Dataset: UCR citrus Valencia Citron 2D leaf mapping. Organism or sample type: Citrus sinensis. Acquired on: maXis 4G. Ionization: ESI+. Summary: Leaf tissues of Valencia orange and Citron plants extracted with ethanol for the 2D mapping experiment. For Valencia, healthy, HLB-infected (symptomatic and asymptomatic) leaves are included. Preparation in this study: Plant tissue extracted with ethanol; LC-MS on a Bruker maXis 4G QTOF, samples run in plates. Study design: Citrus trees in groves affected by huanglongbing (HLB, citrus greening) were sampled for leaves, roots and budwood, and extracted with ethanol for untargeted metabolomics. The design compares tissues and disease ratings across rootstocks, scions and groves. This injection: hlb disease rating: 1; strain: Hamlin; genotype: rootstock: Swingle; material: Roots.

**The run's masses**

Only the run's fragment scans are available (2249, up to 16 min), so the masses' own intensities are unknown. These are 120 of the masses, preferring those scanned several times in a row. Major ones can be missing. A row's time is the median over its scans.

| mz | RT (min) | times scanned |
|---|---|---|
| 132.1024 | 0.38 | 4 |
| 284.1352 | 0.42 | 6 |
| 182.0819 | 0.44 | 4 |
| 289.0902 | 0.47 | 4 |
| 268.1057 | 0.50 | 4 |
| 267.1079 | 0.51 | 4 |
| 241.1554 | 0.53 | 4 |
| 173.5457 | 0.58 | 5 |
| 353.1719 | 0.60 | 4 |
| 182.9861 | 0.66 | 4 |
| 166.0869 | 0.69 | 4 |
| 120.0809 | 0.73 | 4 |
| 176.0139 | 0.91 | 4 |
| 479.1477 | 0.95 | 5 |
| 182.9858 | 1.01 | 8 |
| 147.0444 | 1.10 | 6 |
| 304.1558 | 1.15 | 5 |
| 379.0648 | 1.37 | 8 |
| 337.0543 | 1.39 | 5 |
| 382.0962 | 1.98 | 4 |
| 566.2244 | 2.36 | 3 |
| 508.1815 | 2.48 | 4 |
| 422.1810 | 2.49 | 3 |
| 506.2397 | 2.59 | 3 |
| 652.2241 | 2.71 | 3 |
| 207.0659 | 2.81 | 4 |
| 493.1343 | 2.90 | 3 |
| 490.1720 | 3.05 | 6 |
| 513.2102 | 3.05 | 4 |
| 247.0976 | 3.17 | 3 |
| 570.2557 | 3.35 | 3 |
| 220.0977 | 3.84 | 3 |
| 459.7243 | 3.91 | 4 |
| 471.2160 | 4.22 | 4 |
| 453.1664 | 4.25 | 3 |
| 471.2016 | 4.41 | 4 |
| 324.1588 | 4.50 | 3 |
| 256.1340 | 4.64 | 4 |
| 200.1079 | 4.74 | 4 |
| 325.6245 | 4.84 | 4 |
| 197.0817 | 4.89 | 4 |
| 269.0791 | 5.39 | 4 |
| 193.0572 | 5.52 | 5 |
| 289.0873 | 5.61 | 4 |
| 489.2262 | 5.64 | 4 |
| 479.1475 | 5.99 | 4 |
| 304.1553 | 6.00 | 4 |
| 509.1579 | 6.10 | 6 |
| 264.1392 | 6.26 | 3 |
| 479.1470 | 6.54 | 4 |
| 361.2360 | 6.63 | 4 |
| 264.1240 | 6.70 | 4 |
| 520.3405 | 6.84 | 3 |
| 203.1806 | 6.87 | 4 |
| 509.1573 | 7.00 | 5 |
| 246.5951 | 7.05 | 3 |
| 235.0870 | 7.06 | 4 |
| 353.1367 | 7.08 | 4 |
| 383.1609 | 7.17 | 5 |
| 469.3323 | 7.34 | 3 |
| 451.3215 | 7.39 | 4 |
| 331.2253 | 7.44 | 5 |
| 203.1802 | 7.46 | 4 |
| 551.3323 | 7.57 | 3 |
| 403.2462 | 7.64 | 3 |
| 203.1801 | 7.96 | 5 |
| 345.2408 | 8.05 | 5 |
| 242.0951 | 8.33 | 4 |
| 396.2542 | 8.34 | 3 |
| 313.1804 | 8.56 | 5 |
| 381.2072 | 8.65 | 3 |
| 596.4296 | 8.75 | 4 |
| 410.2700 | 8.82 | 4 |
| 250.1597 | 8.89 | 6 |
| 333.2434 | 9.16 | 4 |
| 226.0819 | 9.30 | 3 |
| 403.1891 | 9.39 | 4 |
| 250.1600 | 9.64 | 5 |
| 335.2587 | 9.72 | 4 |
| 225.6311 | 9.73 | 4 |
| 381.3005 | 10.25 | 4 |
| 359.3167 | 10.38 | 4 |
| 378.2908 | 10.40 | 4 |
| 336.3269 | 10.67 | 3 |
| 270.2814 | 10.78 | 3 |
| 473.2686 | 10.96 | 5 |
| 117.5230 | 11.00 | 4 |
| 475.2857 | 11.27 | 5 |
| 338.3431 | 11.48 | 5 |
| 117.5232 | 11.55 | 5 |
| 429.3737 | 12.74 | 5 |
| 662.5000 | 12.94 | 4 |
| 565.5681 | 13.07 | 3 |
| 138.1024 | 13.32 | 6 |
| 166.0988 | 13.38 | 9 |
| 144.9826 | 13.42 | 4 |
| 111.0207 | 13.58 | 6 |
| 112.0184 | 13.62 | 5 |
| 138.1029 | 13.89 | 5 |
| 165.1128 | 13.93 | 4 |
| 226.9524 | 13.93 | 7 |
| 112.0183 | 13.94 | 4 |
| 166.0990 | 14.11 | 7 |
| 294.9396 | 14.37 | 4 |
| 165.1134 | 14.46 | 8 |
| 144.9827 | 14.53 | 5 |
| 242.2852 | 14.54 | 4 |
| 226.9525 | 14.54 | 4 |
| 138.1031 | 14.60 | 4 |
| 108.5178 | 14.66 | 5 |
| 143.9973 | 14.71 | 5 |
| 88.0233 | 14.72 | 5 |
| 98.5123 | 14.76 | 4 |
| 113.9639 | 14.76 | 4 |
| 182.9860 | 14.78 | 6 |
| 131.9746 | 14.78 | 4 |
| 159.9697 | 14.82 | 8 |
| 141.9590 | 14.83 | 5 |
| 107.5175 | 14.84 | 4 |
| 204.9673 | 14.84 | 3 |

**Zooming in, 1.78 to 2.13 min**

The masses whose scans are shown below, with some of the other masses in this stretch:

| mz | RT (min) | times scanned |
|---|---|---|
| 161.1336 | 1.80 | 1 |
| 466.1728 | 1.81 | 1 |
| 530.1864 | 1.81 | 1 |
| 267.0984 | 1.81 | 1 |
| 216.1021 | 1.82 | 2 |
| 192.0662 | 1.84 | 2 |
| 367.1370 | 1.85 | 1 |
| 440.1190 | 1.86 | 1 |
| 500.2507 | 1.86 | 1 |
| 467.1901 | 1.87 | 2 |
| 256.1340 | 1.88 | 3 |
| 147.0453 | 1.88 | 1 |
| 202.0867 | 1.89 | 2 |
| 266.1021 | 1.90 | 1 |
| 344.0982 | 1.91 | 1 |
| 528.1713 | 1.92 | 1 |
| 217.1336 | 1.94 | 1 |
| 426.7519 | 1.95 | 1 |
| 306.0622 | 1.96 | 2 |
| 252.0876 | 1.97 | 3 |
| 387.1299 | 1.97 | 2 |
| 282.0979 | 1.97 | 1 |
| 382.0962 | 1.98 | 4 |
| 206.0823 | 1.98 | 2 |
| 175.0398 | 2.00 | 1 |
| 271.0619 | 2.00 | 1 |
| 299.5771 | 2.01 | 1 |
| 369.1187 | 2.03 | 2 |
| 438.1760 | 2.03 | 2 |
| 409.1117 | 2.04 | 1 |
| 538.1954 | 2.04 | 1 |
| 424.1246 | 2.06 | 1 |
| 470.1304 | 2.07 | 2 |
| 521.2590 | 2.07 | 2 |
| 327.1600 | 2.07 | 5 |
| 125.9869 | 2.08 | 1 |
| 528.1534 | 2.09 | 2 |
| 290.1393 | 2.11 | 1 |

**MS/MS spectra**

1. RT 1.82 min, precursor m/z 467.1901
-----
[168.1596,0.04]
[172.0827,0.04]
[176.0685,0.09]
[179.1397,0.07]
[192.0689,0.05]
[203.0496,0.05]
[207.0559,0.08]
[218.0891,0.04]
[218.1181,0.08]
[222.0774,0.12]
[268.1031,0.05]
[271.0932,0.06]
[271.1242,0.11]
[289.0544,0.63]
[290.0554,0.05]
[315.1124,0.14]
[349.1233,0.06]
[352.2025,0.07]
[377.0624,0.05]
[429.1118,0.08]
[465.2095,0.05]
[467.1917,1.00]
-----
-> Ion formula probably C21H32NaO10+. This ion alone may not settle the call.

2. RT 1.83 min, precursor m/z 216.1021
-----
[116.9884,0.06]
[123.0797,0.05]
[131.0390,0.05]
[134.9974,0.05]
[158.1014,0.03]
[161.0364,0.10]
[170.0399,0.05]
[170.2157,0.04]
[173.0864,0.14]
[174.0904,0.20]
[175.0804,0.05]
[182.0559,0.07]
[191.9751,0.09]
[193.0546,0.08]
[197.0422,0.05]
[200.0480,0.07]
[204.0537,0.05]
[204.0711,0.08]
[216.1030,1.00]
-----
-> Ion formula probably C13H14NO2+. A better scan would help confirm this.

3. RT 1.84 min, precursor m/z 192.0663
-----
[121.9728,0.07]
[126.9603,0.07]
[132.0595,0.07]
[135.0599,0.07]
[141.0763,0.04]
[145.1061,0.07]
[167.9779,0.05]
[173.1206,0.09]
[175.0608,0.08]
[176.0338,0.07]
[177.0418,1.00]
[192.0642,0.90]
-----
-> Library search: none. Tentative formulas, best first: C10H10NO3+, score 0.78. The first would be C10H9NO3 as [M+H]+.

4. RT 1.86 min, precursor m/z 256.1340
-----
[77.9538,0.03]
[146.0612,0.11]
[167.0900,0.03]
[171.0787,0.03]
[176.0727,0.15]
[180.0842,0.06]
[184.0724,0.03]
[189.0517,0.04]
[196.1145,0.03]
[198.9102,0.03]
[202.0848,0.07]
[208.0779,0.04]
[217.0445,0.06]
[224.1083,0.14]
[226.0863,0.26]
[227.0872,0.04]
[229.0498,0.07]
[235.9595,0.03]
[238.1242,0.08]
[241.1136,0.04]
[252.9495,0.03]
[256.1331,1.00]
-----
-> Fragment formulas: 226.0863 C14H12NO2+, 224.1083 C15H14NO+, 176.0727 C10H10NO2+, 146.0612 C9H8NO+. Ion formula probably C16H18NO2+. Confidence 0.84.
Structure candidates for C16H17NO2 [M+H]+, most likely first: Carbazomycin A, COc1c(C)c(C)c2[nH]c3ccccc3c2c1OC, p=10%; not listed, p=90%

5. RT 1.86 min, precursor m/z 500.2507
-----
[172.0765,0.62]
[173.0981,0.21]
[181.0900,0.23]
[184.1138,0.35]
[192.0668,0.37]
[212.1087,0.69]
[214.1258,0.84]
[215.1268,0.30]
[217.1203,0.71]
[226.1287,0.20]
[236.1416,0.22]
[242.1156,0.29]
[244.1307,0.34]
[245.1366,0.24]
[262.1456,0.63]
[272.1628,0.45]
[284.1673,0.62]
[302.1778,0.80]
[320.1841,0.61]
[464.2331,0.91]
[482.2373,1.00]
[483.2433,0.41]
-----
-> Peaks explained: 482.2373 C24H36NO9+, 464.2331 C24H34NO8+, 302.1778 C18H24NO3+. Ion C24H38NO10+, likely [M+H]+ of C24H37NO10; structure open. Confidence 0.93.

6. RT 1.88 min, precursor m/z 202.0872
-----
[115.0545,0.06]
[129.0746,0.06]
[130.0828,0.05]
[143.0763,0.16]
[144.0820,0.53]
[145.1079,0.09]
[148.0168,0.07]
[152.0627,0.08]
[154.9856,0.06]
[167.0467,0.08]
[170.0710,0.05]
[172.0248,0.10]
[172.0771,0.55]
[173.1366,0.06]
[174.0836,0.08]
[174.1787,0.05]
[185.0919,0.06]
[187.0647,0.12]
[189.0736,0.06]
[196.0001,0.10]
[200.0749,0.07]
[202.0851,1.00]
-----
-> Composition C12H12NO2+; not identified further. A better scan would help confirm this. Confidence 0.97.

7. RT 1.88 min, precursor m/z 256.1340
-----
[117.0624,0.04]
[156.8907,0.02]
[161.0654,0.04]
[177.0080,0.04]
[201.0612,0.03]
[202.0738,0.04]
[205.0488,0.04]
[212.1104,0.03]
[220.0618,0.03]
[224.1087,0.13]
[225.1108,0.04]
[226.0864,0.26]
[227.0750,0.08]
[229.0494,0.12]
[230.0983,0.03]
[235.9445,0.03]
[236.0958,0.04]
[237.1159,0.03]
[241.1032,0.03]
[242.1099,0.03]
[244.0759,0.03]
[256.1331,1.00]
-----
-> Ion formula probably C16H18NO2+.

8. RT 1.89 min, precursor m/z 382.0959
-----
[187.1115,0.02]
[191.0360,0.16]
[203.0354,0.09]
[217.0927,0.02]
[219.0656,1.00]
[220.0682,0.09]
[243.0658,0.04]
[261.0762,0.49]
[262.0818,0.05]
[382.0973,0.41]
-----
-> Fragment formulas: 261.0762 C14H13O5+, 219.0656 C12H11O4+, 203.0354 C11H7O4+, 191.0360 C10H7O4+. Ion formula probably C17H20NO7S+. Confidence 0.78.

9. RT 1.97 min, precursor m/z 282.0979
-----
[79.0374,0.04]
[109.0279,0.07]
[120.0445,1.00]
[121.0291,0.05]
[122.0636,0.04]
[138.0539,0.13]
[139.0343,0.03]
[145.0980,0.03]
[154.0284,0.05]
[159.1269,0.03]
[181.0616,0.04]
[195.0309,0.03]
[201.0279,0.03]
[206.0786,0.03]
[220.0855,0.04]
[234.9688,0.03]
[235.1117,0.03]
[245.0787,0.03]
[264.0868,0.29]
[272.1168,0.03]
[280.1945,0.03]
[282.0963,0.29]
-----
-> Peaks explained: 264.0868 C13H14NO5+, 120.0445 C7H6NO+, 109.0279 C6H5O2+. Composition C13H16NO6+; not identified further. Confidence 1.00.

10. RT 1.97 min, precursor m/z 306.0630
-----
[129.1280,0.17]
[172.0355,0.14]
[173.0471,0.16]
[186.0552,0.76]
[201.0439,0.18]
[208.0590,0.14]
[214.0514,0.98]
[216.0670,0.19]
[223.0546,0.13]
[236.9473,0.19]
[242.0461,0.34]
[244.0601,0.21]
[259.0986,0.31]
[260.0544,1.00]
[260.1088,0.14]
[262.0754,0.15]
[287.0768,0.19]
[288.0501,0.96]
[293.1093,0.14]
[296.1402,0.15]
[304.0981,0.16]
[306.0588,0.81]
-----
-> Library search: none. Tentative formulas, best first: C14H12NO7+, score 0.72. The first would be C14H11NO7 as [M+H]+. Neutral losses: CO2 to 262.0754, CH2O2 + H2O to 242.0461.

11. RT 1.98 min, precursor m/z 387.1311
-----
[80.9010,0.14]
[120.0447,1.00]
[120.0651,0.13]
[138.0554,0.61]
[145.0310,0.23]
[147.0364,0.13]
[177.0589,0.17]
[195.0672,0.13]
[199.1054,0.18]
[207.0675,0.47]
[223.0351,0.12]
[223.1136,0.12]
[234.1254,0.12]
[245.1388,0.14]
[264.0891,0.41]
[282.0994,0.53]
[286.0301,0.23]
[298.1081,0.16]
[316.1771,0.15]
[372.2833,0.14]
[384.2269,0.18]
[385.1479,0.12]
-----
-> Ion formula probably C17H23O10+. A better scan would help confirm this. Some main peaks are unassigned, so the spectrum may be mixed.

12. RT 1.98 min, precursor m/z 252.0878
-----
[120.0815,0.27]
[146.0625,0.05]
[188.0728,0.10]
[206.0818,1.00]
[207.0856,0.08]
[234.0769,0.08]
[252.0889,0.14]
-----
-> Assigned product ions: 206.0818 C11H12NO3+, 188.0728 C11H10NO2+, 120.0815 C8H10N+. [M+H]+ of C12H13NO5, probably n-carboxyacetyl-d-phenylalanine, O=C(O)CC(=O)NC(Cc1ccccc1)C(=O)O. Confidence 0.74. Class: Carboxylic acids and derivatives.
Structure candidates for C12H13NO5 [M+H]+, most likely first: n-carboxyacetyl-d-phenylalanine, O=C(O)CC(=O)NC(Cc1ccccc1)C(=O)O, p=74%; not listed, p=26%

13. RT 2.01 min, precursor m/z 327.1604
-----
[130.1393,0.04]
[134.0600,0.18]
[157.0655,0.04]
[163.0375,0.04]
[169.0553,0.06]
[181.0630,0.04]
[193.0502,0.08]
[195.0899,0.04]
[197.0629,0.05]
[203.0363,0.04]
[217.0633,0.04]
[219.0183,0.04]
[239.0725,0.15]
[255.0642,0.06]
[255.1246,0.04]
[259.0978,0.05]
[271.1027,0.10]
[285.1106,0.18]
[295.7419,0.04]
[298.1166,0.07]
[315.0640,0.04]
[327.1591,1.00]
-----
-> Ion formula probably C20H23O4+. A better scan would help confirm this.

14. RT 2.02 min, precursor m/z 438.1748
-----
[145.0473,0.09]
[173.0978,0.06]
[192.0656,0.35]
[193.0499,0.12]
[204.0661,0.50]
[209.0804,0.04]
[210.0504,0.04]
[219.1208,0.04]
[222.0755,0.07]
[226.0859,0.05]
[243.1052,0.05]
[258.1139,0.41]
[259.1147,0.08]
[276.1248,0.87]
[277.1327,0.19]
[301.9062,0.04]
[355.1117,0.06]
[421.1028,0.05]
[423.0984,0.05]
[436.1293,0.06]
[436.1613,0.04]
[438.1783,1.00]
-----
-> Assigned product ions: 276.1248 C15H18NO4+, 258.1139 C15H16NO3+, 222.0755 C11H12NO4+, 204.0661 C11H10NO3+, 193.0499 C10H9O4+, 192.0656 C10H10NO3+. Ion C21H28NO9+, likely [M+H]+ of C21H27NO9; structure open. Confidence 0.90. Class: Quinolines and derivatives.

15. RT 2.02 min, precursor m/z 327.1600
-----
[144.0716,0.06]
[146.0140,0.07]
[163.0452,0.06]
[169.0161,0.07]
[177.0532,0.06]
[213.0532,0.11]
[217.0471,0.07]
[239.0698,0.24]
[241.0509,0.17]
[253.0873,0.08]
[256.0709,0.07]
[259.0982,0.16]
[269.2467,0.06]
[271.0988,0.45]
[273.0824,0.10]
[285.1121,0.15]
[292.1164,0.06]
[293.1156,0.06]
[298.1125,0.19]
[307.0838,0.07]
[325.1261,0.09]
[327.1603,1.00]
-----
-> Ion formula probably C20H23O4+.

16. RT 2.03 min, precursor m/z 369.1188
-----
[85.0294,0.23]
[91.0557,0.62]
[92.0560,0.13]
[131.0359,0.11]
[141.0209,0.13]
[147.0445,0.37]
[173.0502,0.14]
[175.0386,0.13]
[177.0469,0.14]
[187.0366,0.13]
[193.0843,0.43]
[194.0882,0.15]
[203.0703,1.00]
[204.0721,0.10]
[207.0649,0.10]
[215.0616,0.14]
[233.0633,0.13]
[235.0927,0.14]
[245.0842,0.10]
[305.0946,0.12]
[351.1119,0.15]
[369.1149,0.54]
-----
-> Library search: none. No formula scored well. Neutral losses: H2O to 351.1119, C6H10O5 to 207.0649. By mass alone: 91.0557 C7H7+, 85.0294 C4H5O2+. Possible markers: 91.0557 (benzyl or tropylium).

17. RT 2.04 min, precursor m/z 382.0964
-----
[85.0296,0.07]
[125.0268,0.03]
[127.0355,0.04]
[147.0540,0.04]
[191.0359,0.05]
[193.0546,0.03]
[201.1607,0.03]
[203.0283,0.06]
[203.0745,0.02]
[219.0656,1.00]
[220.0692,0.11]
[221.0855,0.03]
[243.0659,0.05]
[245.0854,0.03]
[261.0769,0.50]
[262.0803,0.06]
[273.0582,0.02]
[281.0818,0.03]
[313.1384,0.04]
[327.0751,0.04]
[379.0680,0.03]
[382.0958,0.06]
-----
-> Fragments: 261.0769 C14H13O5+, 243.0659 C14H11O4+, 219.0656 C12H11O4+, 191.0359 C10H7O4+, 85.0296 C4H5O2+. Ion formula probably C17H20NO7S+. Confidence 0.78.

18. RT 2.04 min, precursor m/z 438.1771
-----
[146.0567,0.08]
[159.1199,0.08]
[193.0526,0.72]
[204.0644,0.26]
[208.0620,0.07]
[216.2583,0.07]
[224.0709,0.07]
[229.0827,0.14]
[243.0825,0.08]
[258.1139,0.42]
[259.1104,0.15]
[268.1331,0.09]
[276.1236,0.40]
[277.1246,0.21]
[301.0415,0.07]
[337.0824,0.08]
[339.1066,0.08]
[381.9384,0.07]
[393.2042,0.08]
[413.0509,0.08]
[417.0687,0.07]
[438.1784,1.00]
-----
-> Ion formula probably C21H28NO9+. A better scan would help confirm this. Confidence 0.74.

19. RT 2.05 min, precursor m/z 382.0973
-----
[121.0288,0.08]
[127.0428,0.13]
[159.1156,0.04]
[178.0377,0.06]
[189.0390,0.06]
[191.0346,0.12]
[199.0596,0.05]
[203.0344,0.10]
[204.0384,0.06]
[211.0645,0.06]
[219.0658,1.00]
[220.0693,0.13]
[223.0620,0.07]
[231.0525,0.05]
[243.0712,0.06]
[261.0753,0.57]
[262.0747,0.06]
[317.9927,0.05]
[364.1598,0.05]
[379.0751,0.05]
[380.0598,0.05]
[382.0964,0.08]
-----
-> Peaks explained: 261.0753 C14H13O5+, 223.0620 C11H11O5+, 219.0658 C12H11O4+, 203.0344 C11H7O4+, 191.0346 C10H7O4+, 121.0288 C7H5O2+. Ion C17H20NO7S+, likely [M+H]+ of C17H19NO7S; structure open. Confidence 0.72.

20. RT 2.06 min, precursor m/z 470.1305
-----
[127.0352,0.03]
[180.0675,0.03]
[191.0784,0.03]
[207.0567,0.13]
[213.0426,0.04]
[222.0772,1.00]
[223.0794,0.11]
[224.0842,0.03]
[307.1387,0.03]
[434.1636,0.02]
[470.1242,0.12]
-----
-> Ion C20H24NO12+, likely [M+H]+ of C20H23NO12; structure open. Confidence 0.76.

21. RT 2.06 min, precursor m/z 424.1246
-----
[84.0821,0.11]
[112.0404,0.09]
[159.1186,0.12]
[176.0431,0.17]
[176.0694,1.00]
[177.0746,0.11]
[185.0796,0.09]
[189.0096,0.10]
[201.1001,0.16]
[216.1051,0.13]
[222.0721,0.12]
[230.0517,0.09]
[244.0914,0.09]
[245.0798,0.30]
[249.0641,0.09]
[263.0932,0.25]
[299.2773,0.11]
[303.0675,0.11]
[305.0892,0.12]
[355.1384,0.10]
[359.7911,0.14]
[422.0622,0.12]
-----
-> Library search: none. No formula scored well. By mass alone: 112.0404 C5H6NO2+, 84.0821 C5H10N+.

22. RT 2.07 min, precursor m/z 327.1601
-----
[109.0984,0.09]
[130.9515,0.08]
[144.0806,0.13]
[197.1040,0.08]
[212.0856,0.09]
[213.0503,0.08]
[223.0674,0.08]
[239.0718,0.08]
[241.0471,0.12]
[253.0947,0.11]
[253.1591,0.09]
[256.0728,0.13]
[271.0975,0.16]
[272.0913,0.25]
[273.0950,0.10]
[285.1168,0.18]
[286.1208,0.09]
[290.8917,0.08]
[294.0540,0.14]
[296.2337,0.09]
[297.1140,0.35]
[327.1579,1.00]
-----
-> Ion formula probably C20H23O4+.

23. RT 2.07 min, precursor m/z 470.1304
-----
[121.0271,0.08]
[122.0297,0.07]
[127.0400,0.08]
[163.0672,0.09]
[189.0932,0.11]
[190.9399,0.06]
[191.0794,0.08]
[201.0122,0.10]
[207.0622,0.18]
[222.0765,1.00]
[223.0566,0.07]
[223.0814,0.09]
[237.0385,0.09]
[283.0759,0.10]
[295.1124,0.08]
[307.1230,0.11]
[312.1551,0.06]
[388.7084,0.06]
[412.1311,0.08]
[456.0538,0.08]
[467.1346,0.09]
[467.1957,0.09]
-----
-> Ion C20H24NO12+, likely [M+H]+ of C20H23NO12; structure open. A better scan would help confirm this. Confidence 0.74.

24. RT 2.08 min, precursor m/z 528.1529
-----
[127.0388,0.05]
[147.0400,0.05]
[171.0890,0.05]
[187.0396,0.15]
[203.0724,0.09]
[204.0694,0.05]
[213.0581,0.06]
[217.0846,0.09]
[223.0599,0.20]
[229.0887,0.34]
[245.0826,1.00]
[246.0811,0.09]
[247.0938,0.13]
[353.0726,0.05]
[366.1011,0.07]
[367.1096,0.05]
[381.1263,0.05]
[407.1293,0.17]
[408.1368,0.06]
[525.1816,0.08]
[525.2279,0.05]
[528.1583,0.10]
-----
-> Assigned ions: 245.0826 C14H13O4+, 203.0724 C12H11O3+, 187.0396 C11H7O3+. Ion C23H30NO11S+, likely [M+H]+ of C23H29NO11S; structure open. Confidence 0.76.
Structure candidates for C23H29NO11S [M+H]+, most likely first: CC1(C)Oc2ccc3ccc(=O)oc3c2C(SCC(N)C(=O)O)C1OC1OC(CO)C(O)C(O)C1O (in silico), p=20%; not listed, p=80%

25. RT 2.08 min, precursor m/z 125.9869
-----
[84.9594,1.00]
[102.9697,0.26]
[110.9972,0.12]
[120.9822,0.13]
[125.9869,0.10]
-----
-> Likely inorganic or metal-containing ion. Confidence 0.80.

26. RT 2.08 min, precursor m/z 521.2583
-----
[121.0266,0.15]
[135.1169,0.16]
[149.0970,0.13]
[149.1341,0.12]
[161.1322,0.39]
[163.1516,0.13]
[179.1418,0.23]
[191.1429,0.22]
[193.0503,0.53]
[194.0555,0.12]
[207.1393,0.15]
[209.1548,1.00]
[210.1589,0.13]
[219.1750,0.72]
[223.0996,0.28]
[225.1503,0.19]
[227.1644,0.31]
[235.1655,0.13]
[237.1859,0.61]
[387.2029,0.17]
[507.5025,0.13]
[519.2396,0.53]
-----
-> Composition C24H41O12+; not identified further. A better scan would help confirm this. Confidence 0.95.
Structure candidates for C24H40O12 [M+H]+, most likely first: CC1=CC(=O)CC(C)(C)C1(O)CCC(C)OC1OC(COC2OC(CO)C(O)C2O)C(O)C(O)C1O, p=13%; CC(C=CC1(O)C(C)CC(=O)CC1(C)C)OC1OC(COC2OCC(O)C(O)C2O)C(O)C(O)C1O, p=7%; not listed, p=80%

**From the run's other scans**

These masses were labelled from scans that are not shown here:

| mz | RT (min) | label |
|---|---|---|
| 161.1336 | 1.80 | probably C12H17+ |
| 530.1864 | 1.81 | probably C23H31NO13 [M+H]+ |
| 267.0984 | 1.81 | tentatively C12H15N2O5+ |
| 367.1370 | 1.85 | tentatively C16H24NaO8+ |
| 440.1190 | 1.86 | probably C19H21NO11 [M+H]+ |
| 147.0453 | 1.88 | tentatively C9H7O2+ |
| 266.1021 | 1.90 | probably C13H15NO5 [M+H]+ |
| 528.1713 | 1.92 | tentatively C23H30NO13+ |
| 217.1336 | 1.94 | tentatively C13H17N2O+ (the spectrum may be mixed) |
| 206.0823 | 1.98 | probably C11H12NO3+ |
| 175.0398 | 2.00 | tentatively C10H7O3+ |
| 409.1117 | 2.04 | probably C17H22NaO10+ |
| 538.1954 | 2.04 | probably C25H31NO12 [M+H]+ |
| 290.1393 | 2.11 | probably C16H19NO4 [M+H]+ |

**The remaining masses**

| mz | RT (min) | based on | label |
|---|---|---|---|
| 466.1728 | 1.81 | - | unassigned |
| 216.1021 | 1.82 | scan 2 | tentatively C13H14NO2+ |
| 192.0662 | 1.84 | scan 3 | unassigned |
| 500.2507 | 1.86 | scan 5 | probably C24H37NO10 [M+H]+ |
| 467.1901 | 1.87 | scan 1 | tentatively C21H32NaO10+ |
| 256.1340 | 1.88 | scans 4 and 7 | tentatively C16H18NO2+ |
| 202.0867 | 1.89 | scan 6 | probably C12H12NO2+ |
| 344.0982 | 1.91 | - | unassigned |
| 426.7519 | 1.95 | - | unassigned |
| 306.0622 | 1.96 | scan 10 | unassigned |
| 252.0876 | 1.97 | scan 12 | likely n-carboxyacetyl-d-phenylalanine, C12H13NO5 [M+H]+ |
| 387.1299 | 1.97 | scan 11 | tentatively C17H23O10+ (the spectrum may be mixed) |
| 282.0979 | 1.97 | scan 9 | C13H16NO6+ |
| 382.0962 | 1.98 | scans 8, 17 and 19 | probably C17H19NO7S [M+H]+ |
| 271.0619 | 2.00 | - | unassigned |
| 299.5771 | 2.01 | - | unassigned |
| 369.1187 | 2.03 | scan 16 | unassigned |
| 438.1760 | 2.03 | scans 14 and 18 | probably C21H27NO9 [M+H]+ |
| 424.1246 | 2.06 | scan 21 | unassigned |
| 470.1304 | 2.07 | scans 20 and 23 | probably C20H23NO12 [M+H]+ |
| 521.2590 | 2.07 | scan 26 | probably C24H41O12+ |
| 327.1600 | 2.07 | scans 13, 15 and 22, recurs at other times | tentatively C20H23O4+ (perhaps background, or a peak's tail) |
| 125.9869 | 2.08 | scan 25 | probably an inorganic or metal-containing ion |
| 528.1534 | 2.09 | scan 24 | probably C23H29NO11S [M+H]+ |